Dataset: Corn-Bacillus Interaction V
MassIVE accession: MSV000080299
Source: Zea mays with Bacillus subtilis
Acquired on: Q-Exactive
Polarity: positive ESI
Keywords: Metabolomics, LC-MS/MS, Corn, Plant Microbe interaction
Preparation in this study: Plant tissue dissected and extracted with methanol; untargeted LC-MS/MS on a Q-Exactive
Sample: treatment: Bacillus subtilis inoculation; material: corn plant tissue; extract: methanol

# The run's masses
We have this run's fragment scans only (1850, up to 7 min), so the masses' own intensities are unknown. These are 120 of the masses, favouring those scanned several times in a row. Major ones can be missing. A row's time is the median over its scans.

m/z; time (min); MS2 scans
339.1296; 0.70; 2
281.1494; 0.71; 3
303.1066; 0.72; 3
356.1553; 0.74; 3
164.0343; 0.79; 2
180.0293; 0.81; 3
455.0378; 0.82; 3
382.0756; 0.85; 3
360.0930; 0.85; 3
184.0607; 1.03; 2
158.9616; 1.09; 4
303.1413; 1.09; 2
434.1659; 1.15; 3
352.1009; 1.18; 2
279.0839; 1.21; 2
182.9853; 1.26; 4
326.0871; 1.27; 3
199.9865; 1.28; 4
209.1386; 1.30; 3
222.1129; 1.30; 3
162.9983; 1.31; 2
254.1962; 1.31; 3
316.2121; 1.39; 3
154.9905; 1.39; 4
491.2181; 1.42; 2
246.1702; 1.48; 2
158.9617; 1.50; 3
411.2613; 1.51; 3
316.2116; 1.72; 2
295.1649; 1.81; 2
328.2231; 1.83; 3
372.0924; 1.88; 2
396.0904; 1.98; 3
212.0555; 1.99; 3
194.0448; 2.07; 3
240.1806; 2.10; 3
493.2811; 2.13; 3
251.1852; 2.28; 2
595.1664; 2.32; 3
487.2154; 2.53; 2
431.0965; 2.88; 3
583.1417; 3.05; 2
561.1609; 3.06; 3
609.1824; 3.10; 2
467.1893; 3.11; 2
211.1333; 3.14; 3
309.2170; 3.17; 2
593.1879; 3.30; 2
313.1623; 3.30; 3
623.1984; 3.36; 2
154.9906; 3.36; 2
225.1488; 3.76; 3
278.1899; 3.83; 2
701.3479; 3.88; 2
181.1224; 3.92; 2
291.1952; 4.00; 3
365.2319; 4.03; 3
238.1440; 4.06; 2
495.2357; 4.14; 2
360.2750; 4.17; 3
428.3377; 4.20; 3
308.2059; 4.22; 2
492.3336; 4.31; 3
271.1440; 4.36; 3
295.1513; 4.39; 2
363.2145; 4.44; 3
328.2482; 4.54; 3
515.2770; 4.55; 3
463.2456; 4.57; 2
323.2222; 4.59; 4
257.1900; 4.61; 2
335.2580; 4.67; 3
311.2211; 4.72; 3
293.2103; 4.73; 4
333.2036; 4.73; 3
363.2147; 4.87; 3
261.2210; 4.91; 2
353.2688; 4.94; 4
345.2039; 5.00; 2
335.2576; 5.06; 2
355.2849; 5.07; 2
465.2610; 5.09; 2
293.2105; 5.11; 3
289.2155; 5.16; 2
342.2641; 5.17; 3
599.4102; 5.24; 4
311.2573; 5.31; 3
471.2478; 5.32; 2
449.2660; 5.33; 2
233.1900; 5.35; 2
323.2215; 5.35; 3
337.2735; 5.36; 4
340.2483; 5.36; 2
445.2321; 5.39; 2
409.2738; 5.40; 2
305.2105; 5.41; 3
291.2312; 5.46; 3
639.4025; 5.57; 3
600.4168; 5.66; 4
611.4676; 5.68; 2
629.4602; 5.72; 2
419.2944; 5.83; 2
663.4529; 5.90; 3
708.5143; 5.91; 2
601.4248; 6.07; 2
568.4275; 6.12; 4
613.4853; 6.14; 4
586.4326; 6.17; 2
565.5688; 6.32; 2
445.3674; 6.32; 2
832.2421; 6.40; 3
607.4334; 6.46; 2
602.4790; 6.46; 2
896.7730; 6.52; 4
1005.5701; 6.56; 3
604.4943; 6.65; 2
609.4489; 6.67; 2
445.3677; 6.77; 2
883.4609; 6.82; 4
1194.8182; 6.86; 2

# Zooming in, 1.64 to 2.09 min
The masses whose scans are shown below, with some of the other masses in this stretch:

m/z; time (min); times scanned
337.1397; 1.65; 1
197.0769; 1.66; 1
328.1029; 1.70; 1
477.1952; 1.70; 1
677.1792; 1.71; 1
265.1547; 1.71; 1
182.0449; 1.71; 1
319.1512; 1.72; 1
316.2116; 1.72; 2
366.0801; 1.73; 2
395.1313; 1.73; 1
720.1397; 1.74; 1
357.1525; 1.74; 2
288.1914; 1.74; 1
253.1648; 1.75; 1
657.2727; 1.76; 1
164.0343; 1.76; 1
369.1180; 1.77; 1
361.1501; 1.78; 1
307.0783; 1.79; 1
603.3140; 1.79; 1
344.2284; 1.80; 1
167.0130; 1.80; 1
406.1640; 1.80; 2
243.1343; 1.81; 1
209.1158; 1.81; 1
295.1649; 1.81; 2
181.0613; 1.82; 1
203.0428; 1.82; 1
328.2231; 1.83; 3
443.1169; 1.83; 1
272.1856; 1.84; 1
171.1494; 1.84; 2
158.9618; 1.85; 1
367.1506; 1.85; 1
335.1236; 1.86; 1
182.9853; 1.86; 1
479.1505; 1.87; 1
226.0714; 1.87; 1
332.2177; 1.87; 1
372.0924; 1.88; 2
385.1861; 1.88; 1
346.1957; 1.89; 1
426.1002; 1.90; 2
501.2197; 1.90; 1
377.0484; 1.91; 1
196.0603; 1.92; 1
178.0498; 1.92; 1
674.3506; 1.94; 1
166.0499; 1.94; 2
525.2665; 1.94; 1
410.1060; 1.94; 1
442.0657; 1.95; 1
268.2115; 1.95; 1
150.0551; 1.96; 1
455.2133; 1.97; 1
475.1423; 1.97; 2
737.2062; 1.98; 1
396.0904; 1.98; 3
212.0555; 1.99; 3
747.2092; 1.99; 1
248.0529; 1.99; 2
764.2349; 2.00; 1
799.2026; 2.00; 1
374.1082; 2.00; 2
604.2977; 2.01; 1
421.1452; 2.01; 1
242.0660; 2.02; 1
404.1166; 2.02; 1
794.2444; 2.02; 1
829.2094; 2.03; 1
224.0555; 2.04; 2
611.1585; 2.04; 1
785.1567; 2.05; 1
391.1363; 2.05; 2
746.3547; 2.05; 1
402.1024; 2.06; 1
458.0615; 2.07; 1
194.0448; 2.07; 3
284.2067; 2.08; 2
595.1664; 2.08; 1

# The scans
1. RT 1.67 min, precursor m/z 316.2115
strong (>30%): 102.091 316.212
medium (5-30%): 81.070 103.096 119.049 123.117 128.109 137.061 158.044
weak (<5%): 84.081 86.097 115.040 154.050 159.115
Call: C16H30NO5+; most likely C16H29NO5 as [M+H]+. No structure assigned.
Annotated peaks: 81.070 = C6H9+; 84.081 = C5H10N+; 86.097 = C5H12N+; 102.091 = C5H12NO+; 119.049 = C8H7O+; 123.117 = C9H15+ loss of C7H15NO5; 154.050 = C7H8NO3+; 158.044 = C6H8NO4+ loss of C10H22O; 316.212 = C16H30NO5+ (precursor)
Candidates for C16H29NO5 [M+H]+, with the chance of each: COC(=O)CCC(=O)OCCN1C(C)(C)CC(O)CC1(C)C, p=11%; CC1(C)CC(OC(=O)CCCC(=O)O)CC(C)(C)N1CCO (in silico), p=3%; COC(=O)CCC(=O)OC1CC(C)(C)N(CCO)C(C)(C)C1 (in silico), p=3%; something else, p=83%

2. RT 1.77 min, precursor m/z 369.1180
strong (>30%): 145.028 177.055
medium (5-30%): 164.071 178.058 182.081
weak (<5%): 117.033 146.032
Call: No formula scored well. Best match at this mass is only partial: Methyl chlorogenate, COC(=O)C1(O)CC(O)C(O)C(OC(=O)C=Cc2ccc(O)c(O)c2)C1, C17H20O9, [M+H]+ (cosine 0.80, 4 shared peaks).

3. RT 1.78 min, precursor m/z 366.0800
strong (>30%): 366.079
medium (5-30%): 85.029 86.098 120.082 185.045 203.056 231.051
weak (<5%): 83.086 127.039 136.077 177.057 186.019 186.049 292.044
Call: C14H17NNaO9+; most likely C14H17NO9 as [M+Na]+. No structure assigned. A better scan would help confirm this.
Annotated peaks: 83.086 = C6H11+; 85.029 = C4H5O2+; 127.039 = C6H7O3+; 177.057 = C13H7N+•; 185.045 = C8H9O5+ loss of C6H8NNaO4; 203.056 = C8H11O6+ loss of C6H6NNaO3; 366.079 = C14H17NNaO9+ (precursor)

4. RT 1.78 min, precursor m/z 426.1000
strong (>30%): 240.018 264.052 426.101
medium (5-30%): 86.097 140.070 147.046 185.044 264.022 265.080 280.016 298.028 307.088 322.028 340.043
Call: Best ion formula, uncertain: C16H21NNaO11+. A better scan would help confirm this.

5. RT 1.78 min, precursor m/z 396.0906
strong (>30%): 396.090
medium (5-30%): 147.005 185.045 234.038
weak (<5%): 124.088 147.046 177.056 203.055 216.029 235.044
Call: Tentatively DIMBOA + O-Hex, COc1ccc2c(c1)OC(OC1OC(CO)C(O)C(O)C1O)C(=O)N2O or a related isomer (C15H19NO10, [M+Na]+).
Annotated peaks: 147.005 = C6H4NaO3+; 185.045 = C8H9O5+; 216.029 = C11H6NO4+; 234.038 = C9H9NNaO5+ loss of C6H10O5; 235.044 = C8H11O8+ loss of C7H8NNaO2; 396.090 = C15H19NNaO10+ (precursor)

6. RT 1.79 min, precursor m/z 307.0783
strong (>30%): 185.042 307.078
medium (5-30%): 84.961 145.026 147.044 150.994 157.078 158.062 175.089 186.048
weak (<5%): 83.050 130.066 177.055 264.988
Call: Tentatively Benzoyl-beta-D-glucoside, O=C(OC1OC(CO)C(O)C(O)C1O)c1ccccc1 or a related isomer (C13H16O7, [M+Na]+). Another ion of the same compound would help confirm this.
Annotated peaks: 145.026 = C7H6NaO2+ loss of C6H10O5; 147.044 = C9H7O2+ loss of C4H9NaO5; 177.055 = C10H9O3+ loss of C3H7NaO4; 185.042 = C6H10NaO5+ loss of C7H6O2; 307.078 = C13H16NaO7+ (precursor)

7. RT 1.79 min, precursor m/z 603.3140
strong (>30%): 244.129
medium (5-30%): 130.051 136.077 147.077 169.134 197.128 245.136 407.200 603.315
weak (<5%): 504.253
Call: [M+H]+ of C29H42N6O8; probably CC(C)C(N)C(=O)N1CCCC1C(=O)NC(Cc1ccc(O)cc1)C(=O)N1CCCC1C(=O)NC(CCC(N)=O)C(=O)O or a near isomer.
Annotated peaks: 147.077 = C5H11N2O3+; 169.134 = C9H17N2O+; 197.128 = C10H17N2O2+; 244.129 = C10H18N3O4+; 245.136 = C8H17N6O3+; 603.315 = C29H43N6O8+ (precursor)

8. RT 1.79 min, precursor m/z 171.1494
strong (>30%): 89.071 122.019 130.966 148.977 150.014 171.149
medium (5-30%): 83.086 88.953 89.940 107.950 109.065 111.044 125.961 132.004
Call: Best ion formula, uncertain: C9H19N2O+. The call may need more than this one scan. Much of the strong signal is not assigned to this ion.

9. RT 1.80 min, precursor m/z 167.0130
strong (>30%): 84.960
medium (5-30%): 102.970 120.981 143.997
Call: Reads as inorganic or metal-containing ion.

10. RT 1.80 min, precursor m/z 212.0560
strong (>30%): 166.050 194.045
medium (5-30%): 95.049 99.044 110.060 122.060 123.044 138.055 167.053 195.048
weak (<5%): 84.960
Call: [M+H]+ of C9H9NO5; best candidate, uncertain: DIMBOA, COc1ccc2c(c1)OC(O)C(=O)N2O.
Annotated peaks: 95.049 = C6H7O+ loss of C3H3NO4; 99.044 = C5H7O2+ loss of C4H3NO3; 110.060 = C6H8NO+ loss of C3H2O4; 122.060 = C7H8NO+ loss of C2H2O4; 123.044 = C7H7O2+ loss of C2H3NO3; 138.055 = C7H8NO2+ loss of C2H2O3; 166.050 = C8H8NO3+ loss of CH2O2; 194.045 = C9H8NO4+ loss of H2O
Candidates for C9H9NO5 [M+H]+, with the chance of each: DIMBOA, COc1ccc2c(c1)OC(O)C(=O)N2O, p=56%; N-hydroxy-N-(2-hydroxy-4-methoxyphenyl)-2-oxoacetamide, COc1ccc(N(O)C(=O)C=O)c(O)c1, p=4%; something else, p=40%

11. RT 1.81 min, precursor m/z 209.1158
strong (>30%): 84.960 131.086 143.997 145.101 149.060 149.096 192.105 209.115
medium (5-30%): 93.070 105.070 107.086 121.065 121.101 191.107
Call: Low-mass fragments fit 145.101 C11H13+, 131.086 C10H11+, 121.101 C9H13+, 107.086 C8H11+, 105.070 C8H9+, 93.070 C7H9+. No formula scored well. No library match.

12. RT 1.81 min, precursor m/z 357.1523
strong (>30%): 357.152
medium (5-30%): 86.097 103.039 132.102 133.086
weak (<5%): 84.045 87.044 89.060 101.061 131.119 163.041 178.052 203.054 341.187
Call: Low-mass fragments fit 132.102 C6H14NO2+, 103.039 C4H7O3+, 101.061 C5H9O2+, 89.060 C4H9O2+, 87.044 C4H7O2+, 86.097 C5H12N+, 84.045 C4H6NO+. No formula scored well. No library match.

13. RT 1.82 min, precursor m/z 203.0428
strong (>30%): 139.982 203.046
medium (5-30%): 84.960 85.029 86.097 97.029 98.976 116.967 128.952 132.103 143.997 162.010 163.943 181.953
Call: Reads as inorganic or metal-containing ion. A better scan would help confirm this.

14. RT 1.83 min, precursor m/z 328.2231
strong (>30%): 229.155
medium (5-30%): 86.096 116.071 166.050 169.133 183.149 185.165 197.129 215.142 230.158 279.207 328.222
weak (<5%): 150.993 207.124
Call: C16H30N3O4+; most likely C16H29N3O4 as [M+H]+. No structure assigned.
Annotated peaks: 86.096 = C5H12N+; 116.071 = C5H10NO2+; 166.050 = C8H8NO3+; 169.133 = C9H17N2O+ loss of C7H13NO3; 183.149 = C10H19N2O+ loss of C6H11NO3; 185.165 = C10H21N2O+ loss of C6H9NO3; 197.129 = C10H17N2O2+ loss of C6H13NO2; 215.142 = C15H19O+; 229.155 = C11H21N2O3+ loss of C5H9NO; 328.222 = C16H30N3O4+ (precursor)
Candidates for C16H29N3O4 [M+H]+, with the chance of each: CCC(C)C(NC(=O)C1CCCN1C(=O)C(N)C(C)C)C(=O)O, p=26%; Diprotin B, CC(C)CC(NC(=O)C1CCCN1C(=O)C(N)C(C)C)C(=O)O, p=24%; something else, p=50%

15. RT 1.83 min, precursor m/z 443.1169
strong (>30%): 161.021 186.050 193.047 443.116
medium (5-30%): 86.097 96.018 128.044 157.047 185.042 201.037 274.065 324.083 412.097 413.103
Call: Low-mass fragments fit 96.018 C3H2N3O+, 86.097 C5H12N+. No formula scored well. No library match.

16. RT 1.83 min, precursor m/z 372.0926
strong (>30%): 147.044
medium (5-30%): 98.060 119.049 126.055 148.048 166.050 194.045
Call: Best ion formula, uncertain: C15H18NO10+.
Annotated peaks: 98.060 = C5H8NO+; 119.049 = C8H7O+; 126.055 = C6H8NO2+; 147.044 = C9H7O2+; 166.050 = C8H8NO3+; 194.045 = C9H8NO4+ loss of C6H10O6

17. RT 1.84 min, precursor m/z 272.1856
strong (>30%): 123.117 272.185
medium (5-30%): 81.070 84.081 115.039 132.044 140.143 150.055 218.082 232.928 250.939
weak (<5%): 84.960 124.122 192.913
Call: Best ion formula, uncertain: C14H26NO4+.
Annotated peaks: 81.070 = C6H9+ loss of C8H17NO4; 84.081 = C5H10N+ loss of C9H16O4; 115.039 = C5H7O3+ loss of C9H19NO; 123.117 = C9H15+ loss of C5H11NO4; 132.044 = C8H6NO+; 140.143 = C9H18N+ loss of C5H8O4; 272.185 = C14H26NO4+ (precursor)
Candidates for C14H25NO4 [M+H]+, with the chance of each: CC1(C)CC(OC(=O)CCCC(=O)O)CC(C)(C)N1, p=19%; COC(=O)CCC(=O)OC1CC(C)(C)NC(C)(C)C1, p=14%; CC(CC(=O)OC1CC(C)(C)NC(C)(C)C1)C(=O)O, p=4%; something else, p=63%

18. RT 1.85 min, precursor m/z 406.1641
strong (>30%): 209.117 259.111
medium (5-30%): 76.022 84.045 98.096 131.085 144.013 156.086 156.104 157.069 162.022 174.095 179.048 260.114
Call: C16H28N3O7S+; most likely C16H27N3O7S as [M+H]+. No structure assigned. Likely class: Carboxylic acids and derivatives. A better scan would help confirm this.
Annotated peaks: 76.022 = C2H6NS+; 84.045 = C4H6NO+; 98.096 = C6H12N+; 131.085 = C10H11+; 157.069 = C8H13OS+; 162.022 = C5H8NO3S+; 174.095 = C8H16NOS+; 209.117 = C12H17O3+ loss of C4H11N3O4S; 259.111 = C11H19N2O3S+ loss of C5H9NO4
Candidates for C16H27N3O7S [M+H]+, with the chance of each: CCCC(CC=O)SCC(NC(=O)CCC(N)C(=O)O)C(=O)NCC(=O)O, p=30%; something else, p=70%

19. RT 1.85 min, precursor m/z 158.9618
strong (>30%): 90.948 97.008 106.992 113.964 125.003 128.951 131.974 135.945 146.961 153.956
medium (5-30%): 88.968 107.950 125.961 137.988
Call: Reads as salt cluster ion.

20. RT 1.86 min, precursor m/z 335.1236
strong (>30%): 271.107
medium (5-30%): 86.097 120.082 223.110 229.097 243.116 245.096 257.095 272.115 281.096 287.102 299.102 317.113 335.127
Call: C16H19N2O6+; most likely C16H18N2O6 as [M+H]+. No structure assigned.
Annotated peaks: 86.097 = C5H12N+; 229.097 = C13H13N2O2+ loss of C3H6O4; 271.107 = C15H15N2O3+ loss of CH2O2 + H2O; 272.115 = C15H16N2O3+•; 287.102 = C15H15N2O4+ loss of CH4O2; 299.102 = C16H15N2O4+ loss of 2 H2O; 317.113 = C16H17N2O5+ loss of H2O; 335.127 = C16H19N2O6+ (precursor)

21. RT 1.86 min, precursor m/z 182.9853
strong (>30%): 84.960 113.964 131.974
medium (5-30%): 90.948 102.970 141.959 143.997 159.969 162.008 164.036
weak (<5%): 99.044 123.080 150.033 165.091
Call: Reads as inorganic or metal-containing ion.

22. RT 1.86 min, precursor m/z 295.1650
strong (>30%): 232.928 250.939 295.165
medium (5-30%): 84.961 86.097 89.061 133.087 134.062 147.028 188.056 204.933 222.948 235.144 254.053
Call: Ion formula C15H23N2O4+; adduct and structure open. A better scan would help confirm this.

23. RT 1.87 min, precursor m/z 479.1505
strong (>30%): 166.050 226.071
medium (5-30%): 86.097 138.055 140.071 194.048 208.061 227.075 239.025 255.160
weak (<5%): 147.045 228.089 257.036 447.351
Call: Low-mass fragments fit 140.071 C7H10NO2+, 86.097 C5H12N+. No formula scored well. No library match.

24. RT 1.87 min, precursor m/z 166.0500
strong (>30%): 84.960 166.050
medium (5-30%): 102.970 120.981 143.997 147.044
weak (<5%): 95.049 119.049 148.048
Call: Ion formula C8H8NO3+; adduct and structure open. Possibly formed in the source. Much of the strong signal is not assigned to this ion.

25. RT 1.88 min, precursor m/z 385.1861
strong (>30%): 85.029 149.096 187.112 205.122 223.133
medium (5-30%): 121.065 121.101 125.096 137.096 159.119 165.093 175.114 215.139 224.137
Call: C19H29O8+; most likely C19H28O8 as [M+H]+. No structure assigned.
Annotated peaks: 85.029 = C4H5O2+; 121.065 = C8H9O+; 121.101 = C9H13+; 125.096 = C8H13O+; 137.096 = C9H13O+; 149.096 = C10H13O+; 187.112 = C13H15O+ loss of C6H14O7; 205.122 = C13H17O2+ loss of C6H12O6; 223.133 = C13H19O3+ loss of C6H10O5

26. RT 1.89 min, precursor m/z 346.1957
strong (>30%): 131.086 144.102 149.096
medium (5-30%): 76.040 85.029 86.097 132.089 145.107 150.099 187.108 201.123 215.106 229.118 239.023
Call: Best ion formula, uncertain: C15H28N3O6+. A better scan would help confirm this.
Annotated peaks: 76.040 = C2H6NO2+; 85.029 = C4H5O2+; 86.097 = C5H12N+; 131.086 = C10H11+; 144.102 = C7H14NO2+; 149.096 = C10H13O+ loss of C5H15N3O5; 187.108 = C8H15N2O3+ loss of C7H13NO3; 201.123 = C9H17N2O3+ loss of C6H11NO3; 215.106 = C14H15O2+; 229.118 = C10H17N2O4+ loss of C5H11NO2

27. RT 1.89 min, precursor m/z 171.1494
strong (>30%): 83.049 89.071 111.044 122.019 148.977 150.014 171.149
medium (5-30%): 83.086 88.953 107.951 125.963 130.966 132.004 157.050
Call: Best ion formula, uncertain: C9H19N2O+. The call may need more than this one scan. Much of the strong signal is not assigned to this ion.

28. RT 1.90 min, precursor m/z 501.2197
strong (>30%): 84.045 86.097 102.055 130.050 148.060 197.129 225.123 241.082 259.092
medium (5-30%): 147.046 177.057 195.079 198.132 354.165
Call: C21H33N4O10+; most likely C21H32N4O10 as [M+H]+. No structure assigned.
Annotated peaks: 84.045 = C4H6NO+; 86.097 = C5H12N+; 102.055 = C4H8NO2+; 130.050 = C5H8NO3+; 148.060 = C5H10NO4+; 197.129 = C10H17N2O2+; 225.123 = C11H17N2O3+; 241.082 = C10H13N2O5+; 259.092 = C10H15N2O6+; 354.165 = C16H24N3O6+ loss of C5H9NO4
Candidates for C21H32N4O10 [M+H]+, with the chance of each: CC(C)CC(NC(=O)C1CCC(=O)N1)C(=O)NC(CCC(=O)O)C(=O)NC(CCC(=O)O)C(=O)O (in silico), p=13%; CCC(C)C(NC(=O)C1CCC(=O)N1)C(=O)NC(CCC(=O)O)C(=O)NC(CCC(=O)O)C(=O)O (in silico), p=5%; something else, p=82%

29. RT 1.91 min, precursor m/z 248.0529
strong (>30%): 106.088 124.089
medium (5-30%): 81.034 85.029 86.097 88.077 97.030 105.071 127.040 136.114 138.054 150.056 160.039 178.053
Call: Ion formula C10H11NNaO5+; adduct and structure open. Another ion of the same compound would help confirm this. Much of the strong signal is not assigned to this ion.

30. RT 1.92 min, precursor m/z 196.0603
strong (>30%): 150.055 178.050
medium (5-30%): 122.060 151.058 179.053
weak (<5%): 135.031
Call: [M+H]+ of C9H9NO4; best candidate, uncertain: 2-Hydroxy-7-methoxy-2H-1,4-benzoxazin-3(4H)-one, COc1ccc2c(c1)OC(O)C(=O)N2.
Annotated peaks: 122.060 = C7H8NO+ loss of C2H2O3; 150.055 = C8H8NO2+ loss of CH2O2; 178.050 = C9H8NO3+ loss of H2O
Candidates for C9H9NO4 [M+H]+, with the chance of each: 2-Hydroxy-7-methoxy-2H-1,4-benzoxazin-3(4H)-one, COc1ccc2c(c1)OC(O)C(=O)N2, p=56%; something else, p=44%

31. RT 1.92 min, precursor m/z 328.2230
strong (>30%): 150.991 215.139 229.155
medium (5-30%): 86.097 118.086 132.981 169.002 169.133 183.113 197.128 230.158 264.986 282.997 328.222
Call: C16H30N3O4+; most likely C16H29N3O4 as [M+H]+. No structure assigned.
Annotated peaks: 86.097 = C5H12N+; 118.086 = C5H12NO2+; 169.133 = C9H17N2O+ loss of C7H13NO3; 183.113 = C9H15N2O2+ loss of C7H15NO2; 197.128 = C10H17N2O2+ loss of C6H13NO2; 215.139 = C10H19N2O3+ loss of C6H11NO; 229.155 = C11H21N2O3+ loss of C5H9NO; 328.222 = C16H30N3O4+ (precursor)
Candidates for C16H29N3O4 [M+H]+, with the chance of each: Diprotin B, CC(C)CC(NC(=O)C1CCCN1C(=O)C(N)C(C)C)C(=O)O, p=13%; CCC(C)C(NC(=O)C1CCCN1C(=O)C(N)C(C)C)C(=O)O, p=9%; something else, p=78%

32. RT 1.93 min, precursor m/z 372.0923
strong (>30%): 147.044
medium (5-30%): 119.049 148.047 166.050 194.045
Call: Best ion formula, uncertain: C15H18NO10+.
Annotated peaks: 119.049 = C8H7O+; 147.044 = C9H7O2+; 166.050 = C8H8NO3+; 194.045 = C9H8NO4+ loss of C6H10O6

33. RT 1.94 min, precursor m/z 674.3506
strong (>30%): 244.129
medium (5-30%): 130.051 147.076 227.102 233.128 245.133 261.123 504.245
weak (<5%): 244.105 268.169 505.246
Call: Tentatively CC(N)C(=O)NC(C(=O)N1CCCC1C(=O)NC(Cc1ccc(O)cc1)C(=O)N1CCCC1C(=O)NC(CCC(N)=O)C(=O)O)C(C)C or a related isomer (C32H47N7O9, [M+H]+).
Annotated peaks: 147.076 = C5H11N2O3+; 227.102 = C10H15N2O4+; 233.128 = C13H17N2O2+; 261.123 = C14H17N2O3+; 504.245 = C24H34N5O7+ loss of C8H14N2O2

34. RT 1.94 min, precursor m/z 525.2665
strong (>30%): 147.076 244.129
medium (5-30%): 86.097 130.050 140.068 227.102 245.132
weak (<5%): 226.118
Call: Ion formula C23H37N6O8+; adduct and structure open.
Annotated peaks: 86.097 = C5H12N+; 130.050 = C5H8NO3+; 147.076 = C5H11N2O3+; 227.102 = C10H15N2O4+; 244.129 = C10H18N3O4+

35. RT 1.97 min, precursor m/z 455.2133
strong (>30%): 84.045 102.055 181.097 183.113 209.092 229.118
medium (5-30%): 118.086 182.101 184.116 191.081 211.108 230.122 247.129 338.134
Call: Ion formula C20H31N4O8+; adduct and structure open.
Annotated peaks: 84.045 = C4H6NO+; 102.055 = C4H8NO2+; 118.086 = C5H12NO2+; 181.097 = C9H13N2O2+; 183.113 = C9H15N2O2+; 191.081 = C10H11N2O2+; 209.092 = C10H13N2O3+; 211.108 = C10H15N2O3+; 229.118 = C10H17N2O4+; 247.129 = C10H19N2O5+; 338.134 = C15H20N3O6+ loss of C5H11NO2

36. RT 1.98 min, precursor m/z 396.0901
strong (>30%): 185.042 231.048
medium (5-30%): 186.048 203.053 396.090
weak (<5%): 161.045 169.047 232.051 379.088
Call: [M+Na]+ of C15H19NO10; probably DIMBOA + O-Hex, COc1ccc2c(c1)OC(OC1OC(CO)C(O)C(O)C1O)C(=O)N2O or a near isomer.
Annotated peaks: 185.042 = C6H10NaO5+; 203.053 = C6H12NaO6+ loss of C9H7NO4; 231.048 = C7H12NaO7+ loss of C8H7NO3; 396.090 = C15H19NNaO10+ (precursor)

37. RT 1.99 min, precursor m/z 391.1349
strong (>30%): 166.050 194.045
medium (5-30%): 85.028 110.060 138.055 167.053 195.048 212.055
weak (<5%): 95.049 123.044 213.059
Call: Comes out with scan 36, and the two masses fit one molecule, C15H19NO10, as [M+Na]+ there and [M+NH4]+ here. [M+NH4]+ of C15H19NO10: DIMBOA + O-Hex, COc1ccc2c(c1)OC(OC1OC(CO)C(O)C(O)C1O)C(=O)N2O, or an isomer much like it.
Annotated peaks: 85.028 = C4H5O2+; 110.060 = C6H8NO+; 123.044 = C7H7O2+; 138.055 = C7H8NO2+; 166.050 = C8H8NO3+; 194.045 = C9H8NO4+ loss of C6H15NO6; 212.055 = C9H10NO5+ loss of C6H13NO5

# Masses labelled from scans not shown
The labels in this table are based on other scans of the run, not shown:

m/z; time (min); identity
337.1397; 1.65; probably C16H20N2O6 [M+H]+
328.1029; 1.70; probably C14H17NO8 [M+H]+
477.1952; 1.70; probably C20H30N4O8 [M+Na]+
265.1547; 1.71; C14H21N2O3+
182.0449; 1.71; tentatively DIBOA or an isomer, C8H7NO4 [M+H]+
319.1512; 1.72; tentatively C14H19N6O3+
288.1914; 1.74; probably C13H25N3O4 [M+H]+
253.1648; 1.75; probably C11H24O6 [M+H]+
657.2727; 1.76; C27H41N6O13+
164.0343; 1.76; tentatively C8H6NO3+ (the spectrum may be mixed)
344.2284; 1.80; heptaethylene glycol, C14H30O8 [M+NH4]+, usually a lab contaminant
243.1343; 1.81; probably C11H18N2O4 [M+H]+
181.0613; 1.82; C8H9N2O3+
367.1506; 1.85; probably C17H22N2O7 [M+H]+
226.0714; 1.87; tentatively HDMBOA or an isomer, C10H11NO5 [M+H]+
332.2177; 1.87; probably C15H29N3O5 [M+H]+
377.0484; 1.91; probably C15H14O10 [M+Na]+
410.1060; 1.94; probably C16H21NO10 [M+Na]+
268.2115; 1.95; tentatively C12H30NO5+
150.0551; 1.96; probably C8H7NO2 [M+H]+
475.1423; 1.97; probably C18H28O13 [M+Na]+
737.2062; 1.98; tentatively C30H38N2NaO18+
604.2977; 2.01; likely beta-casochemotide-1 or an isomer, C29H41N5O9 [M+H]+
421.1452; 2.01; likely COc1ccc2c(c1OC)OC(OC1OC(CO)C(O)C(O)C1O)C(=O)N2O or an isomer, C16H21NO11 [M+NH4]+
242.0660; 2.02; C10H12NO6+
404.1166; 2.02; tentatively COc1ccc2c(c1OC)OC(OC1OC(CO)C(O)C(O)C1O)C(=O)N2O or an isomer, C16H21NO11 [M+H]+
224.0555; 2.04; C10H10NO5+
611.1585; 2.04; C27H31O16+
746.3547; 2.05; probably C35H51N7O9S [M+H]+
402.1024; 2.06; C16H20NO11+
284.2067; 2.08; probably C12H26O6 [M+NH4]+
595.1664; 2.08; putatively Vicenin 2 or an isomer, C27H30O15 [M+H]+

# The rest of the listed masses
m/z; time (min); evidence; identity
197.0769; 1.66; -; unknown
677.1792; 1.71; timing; probably [2M+Na]+ of the molecule that gives 328.1029 (C14H17NO8)
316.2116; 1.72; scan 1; probably C16H29NO5 [M+H]+
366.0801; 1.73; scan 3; probably C14H17NO9 [M+Na]+
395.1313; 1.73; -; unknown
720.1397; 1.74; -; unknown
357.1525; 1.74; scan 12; unknown
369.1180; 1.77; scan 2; unknown
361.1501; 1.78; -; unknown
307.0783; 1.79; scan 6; tentatively Benzoyl-beta-D-glucoside or an isomer, C13H16O7 [M+Na]+
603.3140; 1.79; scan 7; likely CC(C)C(N)C(=O)N1CCCC1C(=O)NC(Cc1ccc(O)cc1)C(=O)N1CCCC1C(=O)NC(CCC(N)=O)C(=O)O or an isomer, C29H42N6O8 [M+H]+
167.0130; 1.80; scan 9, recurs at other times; probably an inorganic or metal-containing ion (perhaps background, or a peak's tail)
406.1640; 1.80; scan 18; probably C16H27N3O7S [M+H]+
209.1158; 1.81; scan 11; unknown
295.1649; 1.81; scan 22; probably C15H23N2O4+
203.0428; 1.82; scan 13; probably an inorganic or metal-containing ion
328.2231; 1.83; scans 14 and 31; probably C16H29N3O4 [M+H]+
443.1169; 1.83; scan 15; unknown
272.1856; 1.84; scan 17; tentatively C14H26NO4+
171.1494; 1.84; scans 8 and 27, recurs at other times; tentatively C9H19N2O+ (the spectrum may be mixed) (perhaps background, or a peak's tail)
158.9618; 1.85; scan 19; probably a salt cluster ion
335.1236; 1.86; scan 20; probably C16H18N2O6 [M+H]+
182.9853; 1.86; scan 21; probably an inorganic or metal-containing ion
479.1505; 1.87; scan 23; unknown
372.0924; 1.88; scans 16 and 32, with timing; probably [M+NH4]+ of the molecule that gives 377.0484 (C15H14O10)
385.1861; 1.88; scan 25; probably C19H28O8 [M+H]+
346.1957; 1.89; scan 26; tentatively C15H28N3O6+
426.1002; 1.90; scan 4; tentatively C16H21NNaO11+
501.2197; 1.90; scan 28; probably C21H32N4O10 [M+H]+
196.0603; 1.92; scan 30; tentatively 2-Hydroxy-7-methoxy-2H-1,4-benzoxazin-3(4H)-one, C9H9NO4 [M+H]+
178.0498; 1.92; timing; probably [M+H-H2O]+ of the molecule that gives 196.0603 (C9H9NO4)
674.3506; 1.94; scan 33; tentatively CC(N)C(=O)NC(C(=O)N1CCCC1C(=O)NC(Cc1ccc(O)cc1)C(=O)N1CCCC1C(=O)NC(CCC(N)=O)C(=O)O)C(C)C or an isomer, C32H47N7O9 [M+H]+
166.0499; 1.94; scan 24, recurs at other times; probably C8H8NO3+ (the spectrum may be mixed) (perhaps background, or a peak's tail)
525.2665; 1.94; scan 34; C23H37N6O8+
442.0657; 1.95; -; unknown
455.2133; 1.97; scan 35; C20H31N4O8+
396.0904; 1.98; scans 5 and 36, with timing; probably [M+Na]+ of the molecule that gives 391.1363 (DIMBOA + O-Hex or an isomer)
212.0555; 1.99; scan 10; tentatively DIMBOA, C9H9NO5 [M+H]+
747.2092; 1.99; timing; probably [2M+H]+ of the molecule that gives 391.1363 (DIMBOA + O-Hex or an isomer)
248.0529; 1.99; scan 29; probably C10H11NNaO5+ (the spectrum may be mixed)
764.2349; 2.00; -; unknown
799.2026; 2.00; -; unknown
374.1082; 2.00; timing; probably [M+H]+ of the molecule that gives 391.1363 (DIMBOA + O-Hex or an isomer)
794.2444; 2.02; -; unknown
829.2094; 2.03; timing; probably [2M+Na]+ of the molecule that gives 421.1452 (C16H21NO11)
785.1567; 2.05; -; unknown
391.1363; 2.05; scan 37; DIMBOA + O-Hex or an isomer, C15H19NO10 [M+NH4]+
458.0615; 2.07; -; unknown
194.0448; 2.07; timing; probably [M+H-H2O]+ of the molecule that gives 212.0555 (tentatively DIMBOA)

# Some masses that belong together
- At 1.70 min, 2 masses probably come from one molecule, C14H17NO8: 328.1029 [M+H]+ and 677.1792 [2M+Na]+.
- At 1.91 min, 2 masses probably come from one molecule, C15H14O10: 377.0484 [M+Na]+ and 372.0924 [M+NH4]+.
- At 1.92 min, 2 masses probably come from one molecule, tentatively 2-Hydroxy-7-methoxy-2H-1,4-benzoxazin-3(4H)-one (C9H9NO4): 196.0603 [M+H]+ and 178.0498 [M+H-H2O]+.
- At 1.99 min, 2 masses probably come from one molecule, tentatively DIMBOA (C9H9NO5): 212.0555 [M+H]+ and 194.0448 [M+H-H2O]+.
- At 2.01 min, 2 masses probably come from one molecule, likely COc1ccc2c(c1OC)OC(OC1OC(CO)C(O)C(O)C1O)C(=O)N2O or an isomer (C16H21NO11): 421.1452 [M+NH4]+ and 829.2094 [2M+Na]+.
- At 2.05 min, 4 masses probably come from one molecule, DIMBOA + O-Hex or an isomer (C15H19NO10): 391.1363 [M+NH4]+, 374.1082 [M+H]+, 396.0904 [M+Na]+ and 747.2092 [2M+H]+.